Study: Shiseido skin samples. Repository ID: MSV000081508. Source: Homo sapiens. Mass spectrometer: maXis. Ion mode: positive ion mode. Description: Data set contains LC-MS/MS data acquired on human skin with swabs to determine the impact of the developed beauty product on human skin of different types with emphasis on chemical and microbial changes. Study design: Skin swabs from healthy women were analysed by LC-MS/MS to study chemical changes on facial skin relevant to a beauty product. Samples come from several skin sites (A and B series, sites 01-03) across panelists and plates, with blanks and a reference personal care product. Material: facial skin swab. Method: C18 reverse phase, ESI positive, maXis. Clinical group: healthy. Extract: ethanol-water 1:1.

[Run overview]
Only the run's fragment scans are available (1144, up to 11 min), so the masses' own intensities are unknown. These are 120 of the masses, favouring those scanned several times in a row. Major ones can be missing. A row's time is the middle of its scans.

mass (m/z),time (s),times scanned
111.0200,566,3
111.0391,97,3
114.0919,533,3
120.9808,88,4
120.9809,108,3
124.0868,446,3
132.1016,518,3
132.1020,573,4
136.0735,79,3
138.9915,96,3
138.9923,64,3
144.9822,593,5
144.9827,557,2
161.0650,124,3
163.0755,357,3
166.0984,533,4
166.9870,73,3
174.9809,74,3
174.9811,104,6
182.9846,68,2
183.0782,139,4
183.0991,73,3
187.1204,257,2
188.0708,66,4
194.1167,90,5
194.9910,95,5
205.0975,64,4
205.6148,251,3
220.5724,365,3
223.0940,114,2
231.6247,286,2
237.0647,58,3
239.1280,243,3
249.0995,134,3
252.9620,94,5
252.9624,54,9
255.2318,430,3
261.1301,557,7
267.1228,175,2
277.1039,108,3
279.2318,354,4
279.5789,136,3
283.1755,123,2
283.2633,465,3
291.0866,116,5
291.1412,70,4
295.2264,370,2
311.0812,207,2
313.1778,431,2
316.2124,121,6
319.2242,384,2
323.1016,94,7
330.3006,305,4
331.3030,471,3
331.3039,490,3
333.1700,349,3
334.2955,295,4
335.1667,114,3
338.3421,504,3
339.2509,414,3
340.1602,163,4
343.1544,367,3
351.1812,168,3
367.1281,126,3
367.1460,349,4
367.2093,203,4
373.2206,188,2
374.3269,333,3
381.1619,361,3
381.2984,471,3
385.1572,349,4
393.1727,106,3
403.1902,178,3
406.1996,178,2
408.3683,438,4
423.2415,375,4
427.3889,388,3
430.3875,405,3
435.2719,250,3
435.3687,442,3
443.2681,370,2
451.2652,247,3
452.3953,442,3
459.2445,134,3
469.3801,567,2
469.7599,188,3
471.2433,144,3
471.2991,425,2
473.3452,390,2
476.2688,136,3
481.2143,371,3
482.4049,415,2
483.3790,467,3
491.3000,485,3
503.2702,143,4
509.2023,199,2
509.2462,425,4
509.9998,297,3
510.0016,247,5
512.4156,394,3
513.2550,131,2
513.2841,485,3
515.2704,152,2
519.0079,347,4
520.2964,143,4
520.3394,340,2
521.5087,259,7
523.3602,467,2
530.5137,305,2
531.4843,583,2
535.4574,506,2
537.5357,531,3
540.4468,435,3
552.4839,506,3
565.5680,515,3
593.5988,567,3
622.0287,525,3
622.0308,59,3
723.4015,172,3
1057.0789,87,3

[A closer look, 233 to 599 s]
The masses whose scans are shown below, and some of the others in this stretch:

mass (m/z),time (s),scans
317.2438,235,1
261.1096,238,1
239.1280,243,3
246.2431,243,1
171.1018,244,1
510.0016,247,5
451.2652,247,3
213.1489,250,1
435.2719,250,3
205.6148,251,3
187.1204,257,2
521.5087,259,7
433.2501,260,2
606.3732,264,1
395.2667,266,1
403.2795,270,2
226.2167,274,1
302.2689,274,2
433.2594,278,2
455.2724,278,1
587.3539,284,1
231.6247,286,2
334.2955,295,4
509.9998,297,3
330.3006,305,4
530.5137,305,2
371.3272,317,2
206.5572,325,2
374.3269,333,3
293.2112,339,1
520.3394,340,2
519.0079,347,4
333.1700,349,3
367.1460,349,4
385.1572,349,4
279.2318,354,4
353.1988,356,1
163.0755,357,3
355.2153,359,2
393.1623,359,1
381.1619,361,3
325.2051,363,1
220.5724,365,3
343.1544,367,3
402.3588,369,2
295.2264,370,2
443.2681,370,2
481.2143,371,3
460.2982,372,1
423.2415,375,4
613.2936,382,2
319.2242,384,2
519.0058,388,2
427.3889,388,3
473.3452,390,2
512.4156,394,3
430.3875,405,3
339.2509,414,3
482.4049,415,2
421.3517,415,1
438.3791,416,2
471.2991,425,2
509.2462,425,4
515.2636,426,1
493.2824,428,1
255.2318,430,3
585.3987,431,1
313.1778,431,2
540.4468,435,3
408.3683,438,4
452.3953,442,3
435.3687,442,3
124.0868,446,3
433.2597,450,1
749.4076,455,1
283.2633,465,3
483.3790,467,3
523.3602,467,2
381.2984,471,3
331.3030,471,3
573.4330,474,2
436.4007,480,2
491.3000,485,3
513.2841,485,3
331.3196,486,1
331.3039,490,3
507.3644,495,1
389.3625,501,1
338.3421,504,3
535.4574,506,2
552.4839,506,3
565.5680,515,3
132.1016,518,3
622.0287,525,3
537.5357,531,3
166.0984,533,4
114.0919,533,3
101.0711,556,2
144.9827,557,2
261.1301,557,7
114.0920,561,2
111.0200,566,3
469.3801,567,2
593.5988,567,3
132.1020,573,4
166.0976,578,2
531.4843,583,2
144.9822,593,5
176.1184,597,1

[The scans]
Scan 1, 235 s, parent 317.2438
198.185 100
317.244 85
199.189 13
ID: Likely 2-[2-(decanoylamino)ethyl-(2-hydroxyethyl)amino]acetic acid, CCCCCCCCCC(=O)NCCN(CCO)CC(=O)O (C16H32N2O4, [M+H]+). Likely class: Carboxylic acids and derivatives.
Annotated peaks:
  198.185: C12H24NO+
  317.244: precursor
Ranked candidates for C16H32N2O4 [M+H]+:
  2-[2-(decanoylamino)ethyl-(2-hydroxyethyl)amino]acetic acid, CCCCCCCCCC(=O)NCCN(CCO)CC(=O)O, p=77%
  something else, p=23%

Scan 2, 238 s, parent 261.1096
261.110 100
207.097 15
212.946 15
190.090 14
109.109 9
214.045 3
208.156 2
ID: Ion formula probably C13H18NaO4+. This scan alone may not settle the call.

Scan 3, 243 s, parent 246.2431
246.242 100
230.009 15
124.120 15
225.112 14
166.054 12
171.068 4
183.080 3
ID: Ion formula probably C14H32NO2+. This scan alone may not settle the call.

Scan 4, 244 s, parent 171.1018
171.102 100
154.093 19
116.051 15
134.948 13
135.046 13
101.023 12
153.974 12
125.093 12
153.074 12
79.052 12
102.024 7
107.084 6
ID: Ion formula C9H15O3+; adduct and structure open. This scan alone may not settle the call.

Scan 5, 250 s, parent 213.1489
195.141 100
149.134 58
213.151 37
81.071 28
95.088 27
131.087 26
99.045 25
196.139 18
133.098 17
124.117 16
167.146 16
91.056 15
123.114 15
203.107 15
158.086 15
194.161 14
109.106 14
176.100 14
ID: Ion formula probably C12H21O3+.

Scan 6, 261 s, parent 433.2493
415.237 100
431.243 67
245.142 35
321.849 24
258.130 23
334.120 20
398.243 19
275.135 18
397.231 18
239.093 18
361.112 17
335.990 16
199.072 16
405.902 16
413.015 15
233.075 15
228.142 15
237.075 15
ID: Losses from the precursor: H2O to 415.237, 2 H2O to 397.231.

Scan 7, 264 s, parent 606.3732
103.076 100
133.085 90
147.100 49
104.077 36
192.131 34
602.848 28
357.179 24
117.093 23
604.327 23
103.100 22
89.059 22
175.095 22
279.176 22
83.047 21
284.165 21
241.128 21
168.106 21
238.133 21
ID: Small ions: 117.093 C6H13O2+, 89.059 C4H9O2+. Commonly read as 89.059 (polyethylene glycol unit), though other structures fit.

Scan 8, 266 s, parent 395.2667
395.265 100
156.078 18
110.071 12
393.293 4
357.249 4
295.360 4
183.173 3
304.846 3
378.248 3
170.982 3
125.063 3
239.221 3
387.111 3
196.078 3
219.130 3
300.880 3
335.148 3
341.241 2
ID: Ion C20H35N4O4+, likely [M+H]+ of C20H34N4O4; structure open. This scan alone may not settle the call.
Annotated peaks:
  110.071: C5H8N3+
  196.078: C13H10NO+
  239.221: C13H27N4+
  341.241: C18H33N2O4+ loss of C2H2N2
  357.249: C17H33N4O4+ loss of C3H2
  395.265: precursor
Ranked candidates for C20H34N4O4 [M+H]+:
  CCCCCCCCCCCC(=O)NCC(=O)NC(Cc1cnc[nH]1)C(=O)O, p=28%
  something else, p=72%

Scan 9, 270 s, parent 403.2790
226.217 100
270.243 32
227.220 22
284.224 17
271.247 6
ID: Ion formula probably C20H39N2O6+.
Annotated peaks:
  226.217: C14H28NO+
  270.243: C16H32NO2+
  284.224: C16H30NO3+
Ranked candidates for C20H38N2O6 [M+H]+:
  CCCCCCCCCCCC(=O)N(CCO)CCN(CC(=O)O)CC(=O)O, p=28%
  CCCCCCCCCCCC(=O)NCCN(CCOCC(=O)O)CC(=O)O, p=10%
  something else, p=62%

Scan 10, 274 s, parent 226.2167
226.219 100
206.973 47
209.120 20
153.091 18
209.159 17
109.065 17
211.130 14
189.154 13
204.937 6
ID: Ion formula probably C14H28NO+. Another ion of the same compound would help confirm this.

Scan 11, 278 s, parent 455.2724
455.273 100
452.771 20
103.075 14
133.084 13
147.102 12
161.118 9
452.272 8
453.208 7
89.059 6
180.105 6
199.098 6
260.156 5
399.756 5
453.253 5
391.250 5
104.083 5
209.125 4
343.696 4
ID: Small ions: 104.083 C3H10N3O+, 89.059 C4H9O2+. Commonly read as 89.059 (polyethylene glycol unit), though other structures fit.

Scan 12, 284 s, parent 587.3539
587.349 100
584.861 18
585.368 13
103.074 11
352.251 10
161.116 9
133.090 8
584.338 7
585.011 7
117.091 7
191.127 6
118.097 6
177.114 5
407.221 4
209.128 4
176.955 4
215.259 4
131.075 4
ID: Small ions: 118.097 C4H12N3O+.

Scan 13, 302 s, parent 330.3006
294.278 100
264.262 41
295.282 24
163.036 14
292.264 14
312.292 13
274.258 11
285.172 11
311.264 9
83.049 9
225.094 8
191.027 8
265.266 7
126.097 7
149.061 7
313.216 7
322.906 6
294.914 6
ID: Ion formula probably C19H40NO3+.

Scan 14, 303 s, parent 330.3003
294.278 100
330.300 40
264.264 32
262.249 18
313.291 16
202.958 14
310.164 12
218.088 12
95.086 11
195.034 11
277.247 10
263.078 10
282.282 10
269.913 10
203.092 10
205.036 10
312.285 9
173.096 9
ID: Ion formula C19H40NO3+; adduct and structure open.

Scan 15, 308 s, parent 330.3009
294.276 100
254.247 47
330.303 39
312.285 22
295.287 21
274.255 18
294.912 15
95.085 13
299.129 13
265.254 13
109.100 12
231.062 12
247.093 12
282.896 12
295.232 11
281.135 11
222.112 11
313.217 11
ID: Ion formula probably C19H40NO3+.
Annotated peaks:
  95.085: C7H11+
  109.100: C8H13+
  254.247: C16H32NO+ loss of C3H8O2
  265.254: C18H33O+
  294.276: C19H36NO+ loss of 2 H2O
  330.303: precursor

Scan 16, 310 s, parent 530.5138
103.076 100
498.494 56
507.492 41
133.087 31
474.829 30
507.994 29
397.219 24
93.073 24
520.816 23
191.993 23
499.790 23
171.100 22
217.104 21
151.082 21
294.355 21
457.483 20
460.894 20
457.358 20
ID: Ion formula probably C32H68NO4+. Some main peaks are unassigned, so the spectrum may be mixed.

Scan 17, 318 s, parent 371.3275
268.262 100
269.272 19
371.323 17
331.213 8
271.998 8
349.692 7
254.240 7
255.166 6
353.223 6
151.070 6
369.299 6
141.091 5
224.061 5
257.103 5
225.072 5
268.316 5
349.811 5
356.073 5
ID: Ion formula probably C21H43N2O3+. This scan alone may not settle the call.
Annotated peaks:
  141.091: C8H13O2+
  268.262: C17H34NO+
  371.323: precursor

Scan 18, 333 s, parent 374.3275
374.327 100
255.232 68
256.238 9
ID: [M]+ of C21H44NO4; a weak lead is bis(2-hydroxyethyl)-methyl-(2-tetradecanoyloxyethyl)azanium, CCCCCCCCCCCCCC(=O)OCC[N+](C)(CCO)CCO or something close to it.
Annotated peaks:
  255.232: C16H31O2+
  374.327: precursor

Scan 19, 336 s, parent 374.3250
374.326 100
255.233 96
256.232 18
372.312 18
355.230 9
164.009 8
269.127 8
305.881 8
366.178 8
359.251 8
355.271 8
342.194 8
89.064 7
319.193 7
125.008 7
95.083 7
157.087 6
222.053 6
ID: Ion formula probably C21H44NO4+. This scan alone may not settle the call.
Annotated peaks:
  157.087: C8H13O3+
  255.233: C16H31O2+
  374.326: precursor

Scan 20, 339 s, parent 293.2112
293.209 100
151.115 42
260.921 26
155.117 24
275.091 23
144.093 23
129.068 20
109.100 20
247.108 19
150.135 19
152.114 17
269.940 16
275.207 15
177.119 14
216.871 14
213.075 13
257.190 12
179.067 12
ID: Ion formula probably C18H29O3+. Another ion of the same compound would help confirm this. Some main peaks are unassigned, so the spectrum may be mixed.

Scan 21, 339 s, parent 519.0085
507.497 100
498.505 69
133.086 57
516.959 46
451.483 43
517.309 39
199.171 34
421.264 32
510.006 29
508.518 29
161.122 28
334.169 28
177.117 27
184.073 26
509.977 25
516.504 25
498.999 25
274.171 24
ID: Losses from the precursor: HF to 498.999.

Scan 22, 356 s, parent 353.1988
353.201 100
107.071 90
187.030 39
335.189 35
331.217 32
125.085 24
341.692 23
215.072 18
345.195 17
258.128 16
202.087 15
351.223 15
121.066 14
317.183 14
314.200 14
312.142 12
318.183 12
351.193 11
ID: Losses from the precursor: H2O to 335.189. Tentative formulas, best first: C20H25N4O2+, score 0.13.

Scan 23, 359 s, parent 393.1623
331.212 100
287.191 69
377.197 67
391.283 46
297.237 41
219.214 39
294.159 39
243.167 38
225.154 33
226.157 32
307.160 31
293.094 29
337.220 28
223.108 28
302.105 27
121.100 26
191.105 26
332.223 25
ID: Losses from the precursor: C3H2O3 to 307.160.

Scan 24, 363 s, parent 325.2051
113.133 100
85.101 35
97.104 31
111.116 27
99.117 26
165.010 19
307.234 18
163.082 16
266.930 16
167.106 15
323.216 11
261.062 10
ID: Small ions: 113.133 C8H17+, 111.116 C8H15+, 99.117 C7H15+, 85.101 C6H13+.

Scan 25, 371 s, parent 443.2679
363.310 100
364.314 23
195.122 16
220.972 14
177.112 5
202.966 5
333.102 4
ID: [M+H]+ of C20H42O8S; a weak lead is CCCCCCCCCCCCOCCOCCOCCOCCOS(=O)(=O)O or something close to it.
Annotated peaks:
  177.112: C8H17O4+
  363.310: C20H43O5+ loss of SO3

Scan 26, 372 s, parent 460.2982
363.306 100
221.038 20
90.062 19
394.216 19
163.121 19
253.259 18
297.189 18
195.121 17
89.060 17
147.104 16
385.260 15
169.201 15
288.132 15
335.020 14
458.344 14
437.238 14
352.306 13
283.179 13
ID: Elutes with scan 25, and the two masses fit one molecule, C20H42O8S, as [M+H]+ there and [M+NH4]+ here. The ion is then C20H46NO8S+.

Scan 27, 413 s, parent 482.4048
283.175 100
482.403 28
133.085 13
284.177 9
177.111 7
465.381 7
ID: Ion C25H56NO7+, likely [M+NH4]+ of C25H52O7; structure open. Likely class: Organooxygen compounds.
Annotated peaks:
  283.175: C12H27O7+
  465.381: C25H53O7+ loss of NH3
  482.403: precursor

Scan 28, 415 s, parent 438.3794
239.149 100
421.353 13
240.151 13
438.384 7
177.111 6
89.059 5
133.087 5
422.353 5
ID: Ion C23H52NO6+, likely [M+NH4]+ of C23H48O6; structure open.
Annotated peaks:
  239.149: C10H23O6+
  421.353: C23H49O6+ loss of NH3
  438.384: precursor
Ranked candidates for C23H48O6 [M+NH4]+:
  2-[2-[2-[2-(2-tridecoxyethoxy)ethoxy]ethoxy]ethoxy]ethanol, CCCCCCCCCCCCCOCCOCCOCCOCCOCCO, p=16%
  CCCCCCCCCCCC(C)OCCOCCOCCOCCOCCO (in silico), p=12%
  something else, p=72%

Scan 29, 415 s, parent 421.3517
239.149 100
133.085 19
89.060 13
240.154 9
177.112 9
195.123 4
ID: Appears at about the same time as scan 28, and the two masses fit one molecule, C23H48O6, as [M+NH4]+ there and [M+H]+ here. That would make the ion C23H49O6+.
Annotated peaks:
  195.123: C8H19O5+
  239.149: C10H23O6+
Ranked candidates for C23H48O6 [M+H]+:
  2-[2-[2-[2-(2-tridecoxyethoxy)ethoxy]ethoxy]ethoxy]ethanol, CCCCCCCCCCCCCOCCOCCOCCOCCOCCO, p=46%
  CC(C)CC(C)CC(C)CC(C)COCCOCCOCCOCCOCCO, p=4%
  CC(C)CC(C)CCCC(C)CCOCCOCCOCCOCCOCCO, p=3%
  something else, p=47%

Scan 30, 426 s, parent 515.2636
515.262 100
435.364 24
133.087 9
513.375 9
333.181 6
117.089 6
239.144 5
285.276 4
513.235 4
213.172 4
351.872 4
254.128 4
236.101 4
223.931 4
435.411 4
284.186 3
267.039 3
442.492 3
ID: Not annotated.

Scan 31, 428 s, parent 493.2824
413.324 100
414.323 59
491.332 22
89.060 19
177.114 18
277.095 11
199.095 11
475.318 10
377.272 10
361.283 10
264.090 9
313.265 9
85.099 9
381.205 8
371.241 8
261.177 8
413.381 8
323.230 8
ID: [M+Na]+ of C22H46O8S; a weak lead is CCCCCCCCCCCCCCOCCOCCOCCOCCOS(=O)(=O)O or something close to it. Likely class: Organic sulfuric acids and derivatives. This scan alone may not settle the call.
Annotated peaks:
  89.060: C4H9O2+
  177.114: C8H17O4+
  377.272: C20H41O4S+
  413.324: C22H46NaO5+ loss of SO3

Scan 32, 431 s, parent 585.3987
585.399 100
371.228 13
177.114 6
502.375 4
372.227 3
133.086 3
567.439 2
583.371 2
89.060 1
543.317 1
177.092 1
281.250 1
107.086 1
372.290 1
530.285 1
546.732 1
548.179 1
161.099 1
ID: Small ions: 89.060 C4H9O2+.

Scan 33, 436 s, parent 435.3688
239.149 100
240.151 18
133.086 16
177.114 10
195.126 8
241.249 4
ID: Ion C24H51O6+, likely [M+H]+ of C24H50O6; structure open. Likely class: Organooxygen compounds.
Annotated peaks:
  239.149: C10H23O6+
Ranked candidates for C24H50O6 [M+H]+:
  CCCCCCCCCCCCCCOCCOCCOCCOCCOCCO, p=51%
  something else, p=49%

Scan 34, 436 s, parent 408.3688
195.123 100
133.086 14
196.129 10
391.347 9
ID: Ion C22H50NO5+, likely [M+NH4]+ of C22H46O5; structure open. Likely class: Organooxygen compounds.
Annotated peaks:
  195.123: C8H19O5+
  391.347: C22H47O5+ loss of NH3
Ranked candidates for C22H46O5 [M+NH4]+:
  2-[2-[2-(2-tetradecoxyethoxy)ethoxy]ethoxy]ethanol, CCCCCCCCCCCCCCOCCOCCOCCOCCO, p=50%
  something else, p=50%

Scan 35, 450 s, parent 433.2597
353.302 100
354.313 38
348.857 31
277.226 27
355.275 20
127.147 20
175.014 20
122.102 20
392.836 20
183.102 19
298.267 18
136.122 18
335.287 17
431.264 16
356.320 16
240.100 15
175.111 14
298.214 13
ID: Losses from the precursor: SO3 to 353.302. Small ions: 127.147 C9H19+.

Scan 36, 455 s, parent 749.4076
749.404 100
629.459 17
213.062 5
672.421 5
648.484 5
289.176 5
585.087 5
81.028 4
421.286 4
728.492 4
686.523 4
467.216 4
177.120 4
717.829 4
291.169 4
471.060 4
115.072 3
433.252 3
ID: Unassigned.

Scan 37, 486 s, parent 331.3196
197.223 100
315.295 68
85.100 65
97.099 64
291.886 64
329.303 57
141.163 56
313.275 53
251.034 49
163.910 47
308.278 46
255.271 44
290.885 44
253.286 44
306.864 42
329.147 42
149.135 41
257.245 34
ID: Small ions: 141.163 C10H21+, 85.100 C6H13+.

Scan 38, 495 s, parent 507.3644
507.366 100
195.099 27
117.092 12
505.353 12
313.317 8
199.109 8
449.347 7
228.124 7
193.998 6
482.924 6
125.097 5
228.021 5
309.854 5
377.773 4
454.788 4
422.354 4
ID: Tentative formulas, best first: C25H51N2O8+, score 0.09.

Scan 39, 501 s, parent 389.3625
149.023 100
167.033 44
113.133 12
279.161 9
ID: Ion formula probably C23H49O4+.

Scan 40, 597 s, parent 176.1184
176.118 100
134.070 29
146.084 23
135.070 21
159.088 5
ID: Ion C10H14N3+, likely [M+H]+ of C10H13N3; structure open.
Annotated peaks:
  134.070: C7H8N3+ loss of C3H6
  176.118: precursor

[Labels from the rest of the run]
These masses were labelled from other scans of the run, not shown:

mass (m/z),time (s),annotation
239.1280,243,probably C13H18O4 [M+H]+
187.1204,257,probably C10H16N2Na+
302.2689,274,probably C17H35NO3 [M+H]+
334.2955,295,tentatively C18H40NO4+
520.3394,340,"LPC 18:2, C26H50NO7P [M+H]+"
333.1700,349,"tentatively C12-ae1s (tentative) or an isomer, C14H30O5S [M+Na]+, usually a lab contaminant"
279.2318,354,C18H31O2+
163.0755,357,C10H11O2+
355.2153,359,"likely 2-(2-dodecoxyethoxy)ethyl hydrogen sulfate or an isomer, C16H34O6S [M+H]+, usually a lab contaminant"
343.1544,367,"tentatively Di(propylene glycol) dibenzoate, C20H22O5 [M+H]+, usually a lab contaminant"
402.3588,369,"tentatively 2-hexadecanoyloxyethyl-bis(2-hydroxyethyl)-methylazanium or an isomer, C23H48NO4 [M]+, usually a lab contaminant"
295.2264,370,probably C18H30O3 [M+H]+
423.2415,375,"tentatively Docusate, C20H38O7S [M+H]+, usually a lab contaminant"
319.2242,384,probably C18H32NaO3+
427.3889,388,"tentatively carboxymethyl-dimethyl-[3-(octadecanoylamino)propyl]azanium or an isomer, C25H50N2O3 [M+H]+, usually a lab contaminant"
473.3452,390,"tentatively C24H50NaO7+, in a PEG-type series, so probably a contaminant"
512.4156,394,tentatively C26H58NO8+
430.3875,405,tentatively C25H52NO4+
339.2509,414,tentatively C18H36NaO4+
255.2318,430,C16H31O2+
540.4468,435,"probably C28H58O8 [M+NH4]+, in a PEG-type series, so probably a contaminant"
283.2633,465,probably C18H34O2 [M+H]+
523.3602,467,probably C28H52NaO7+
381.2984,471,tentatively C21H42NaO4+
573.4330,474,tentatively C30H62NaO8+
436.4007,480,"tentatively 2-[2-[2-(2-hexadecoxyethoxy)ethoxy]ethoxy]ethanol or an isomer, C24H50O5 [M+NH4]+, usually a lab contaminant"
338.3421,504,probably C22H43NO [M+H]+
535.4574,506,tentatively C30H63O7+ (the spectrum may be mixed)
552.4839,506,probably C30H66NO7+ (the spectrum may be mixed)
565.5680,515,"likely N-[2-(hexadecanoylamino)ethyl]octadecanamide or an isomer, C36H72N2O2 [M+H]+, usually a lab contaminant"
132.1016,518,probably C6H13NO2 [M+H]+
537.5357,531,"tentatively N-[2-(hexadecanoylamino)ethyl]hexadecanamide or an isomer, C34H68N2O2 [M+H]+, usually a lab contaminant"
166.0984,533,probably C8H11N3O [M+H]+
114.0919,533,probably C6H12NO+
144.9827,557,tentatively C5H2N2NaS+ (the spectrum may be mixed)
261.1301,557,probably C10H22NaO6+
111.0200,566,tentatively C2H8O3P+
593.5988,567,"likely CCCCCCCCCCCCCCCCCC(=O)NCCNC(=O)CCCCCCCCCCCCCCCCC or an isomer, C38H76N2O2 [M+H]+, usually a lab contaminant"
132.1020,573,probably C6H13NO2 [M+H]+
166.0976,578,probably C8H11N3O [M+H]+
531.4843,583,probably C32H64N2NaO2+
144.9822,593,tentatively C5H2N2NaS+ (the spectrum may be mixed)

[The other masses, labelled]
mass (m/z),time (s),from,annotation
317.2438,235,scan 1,"likely 2-[2-(decanoylamino)ethyl-(2-hydroxyethyl)amino]acetic acid, C16H32N2O4 [M+H]+, usually a lab contaminant"
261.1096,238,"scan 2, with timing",probably [M+Na]+ of the molecule that gives 239.1280 (C13H18O4)
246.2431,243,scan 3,tentatively C14H32NO2+
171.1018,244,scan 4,probably C9H15O3+
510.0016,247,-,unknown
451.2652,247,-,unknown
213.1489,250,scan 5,tentatively C12H21O3+
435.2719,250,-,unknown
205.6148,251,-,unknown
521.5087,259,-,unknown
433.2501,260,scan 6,unknown
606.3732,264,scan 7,unknown
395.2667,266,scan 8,probably C20H34N4O4 [M+H]+
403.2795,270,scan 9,tentatively C20H39N2O6+
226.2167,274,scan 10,tentatively C14H28NO+
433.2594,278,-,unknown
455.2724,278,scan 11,unknown
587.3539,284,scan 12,unknown
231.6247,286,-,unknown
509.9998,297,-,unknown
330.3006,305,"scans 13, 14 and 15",tentatively C19H40NO3+
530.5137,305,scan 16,tentatively C32H68NO4+ (the spectrum may be mixed)
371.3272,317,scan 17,tentatively C21H43N2O3+
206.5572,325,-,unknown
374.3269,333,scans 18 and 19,"tentatively bis(2-hydroxyethyl)-methyl-(2-tetradecanoyloxyethyl)azanium or an isomer, C21H44NO4 [M]+, usually a lab contaminant"
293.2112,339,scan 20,tentatively C18H29O3+ (the spectrum may be mixed)
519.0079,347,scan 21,unknown
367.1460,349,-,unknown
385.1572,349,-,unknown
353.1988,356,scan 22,unknown
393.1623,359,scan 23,unknown
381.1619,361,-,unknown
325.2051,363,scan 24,unknown
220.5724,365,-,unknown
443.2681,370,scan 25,"tentatively CCCCCCCCCCCCOCCOCCOCCOCCOS(=O)(=O)O or an isomer, C20H42O8S [M+H]+, usually a lab contaminant"
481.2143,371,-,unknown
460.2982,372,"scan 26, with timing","probably [M+NH4]+ of the molecule that gives 443.2681 (tentatively CCCCCCCCCCCCOCCOCCOCCOCCOS(=O)(=O)O or an isomer), usually a lab contaminant"
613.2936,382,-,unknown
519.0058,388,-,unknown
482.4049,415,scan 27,"probably C25H52O7 [M+NH4]+, in a PEG-type series, so probably a contaminant"
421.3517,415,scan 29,"probably C23H48O6 [M+H]+, in a PEG-type series, so probably a contaminant"
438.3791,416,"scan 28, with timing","probably [M+NH4]+ of the molecule that gives 421.3517 (C23H48O6), in a PEG-type series, so probably a contaminant"
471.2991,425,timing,"probably [M+H]+ of the molecule that gives 493.2824 (tentatively CCCCCCCCCCCCCCOCCOCCOCCOCCOS(=O)(=O)O or an isomer), usually a lab contaminant"
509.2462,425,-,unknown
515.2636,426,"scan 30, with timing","probably [M+2Na-H]+ of the molecule that gives 493.2824 (tentatively CCCCCCCCCCCCCCOCCOCCOCCOCCOS(=O)(=O)O or an isomer), usually a lab contaminant"
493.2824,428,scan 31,"tentatively CCCCCCCCCCCCCCOCCOCCOCCOCCOS(=O)(=O)O or an isomer, C22H46O8S [M+Na]+, usually a lab contaminant"
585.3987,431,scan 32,unknown
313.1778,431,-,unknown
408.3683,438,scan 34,"probably C22H46O5 [M+NH4]+, in a PEG-type series, so probably a contaminant"
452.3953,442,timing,probably [M+NH4]+ of the molecule that gives 435.3687 (C24H50O6)
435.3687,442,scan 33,probably C24H50O6 [M+H]+
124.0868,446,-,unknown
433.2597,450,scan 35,unknown
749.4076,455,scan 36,unknown
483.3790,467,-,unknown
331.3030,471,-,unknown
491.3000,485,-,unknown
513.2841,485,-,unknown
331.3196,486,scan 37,unknown
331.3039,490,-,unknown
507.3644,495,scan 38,unknown
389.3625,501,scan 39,tentatively C23H49O4+
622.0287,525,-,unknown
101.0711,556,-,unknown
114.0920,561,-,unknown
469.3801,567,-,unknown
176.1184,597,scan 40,probably C10H13N3 [M+H]+

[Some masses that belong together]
- At 243 s, 2 masses probably come from one molecule, C13H18O4: 239.1280 [M+H]+ and 261.1096 [M+Na]+.
- At 370 s, 2 masses probably come from one molecule, tentatively CCCCCCCCCCCCOCCOCCOCCOCCOS(=O)(=O)O or an isomer (C20H42O8S), usually a lab contaminant: 443.2681 [M+H]+ and 460.2982 [M+NH4]+.
- At 415 s, 2 masses probably come from one molecule, C23H48O6, in a PEG-type series, so probably a contaminant: 421.3517 [M+H]+ and 438.3791 [M+NH4]+.
- At 428 s, 3 masses probably come from one molecule, tentatively CCCCCCCCCCCCCCOCCOCCOCCOCCOS(=O)(=O)O or an isomer (C22H46O8S), usually a lab contaminant: 493.2824 [M+Na]+, 471.2991 [M+H]+ and 515.2636 [M+2Na-H]+.
- At 442 s, 2 masses probably come from one molecule, C24H50O6: 435.3687 [M+H]+ and 452.3953 [M+NH4]+.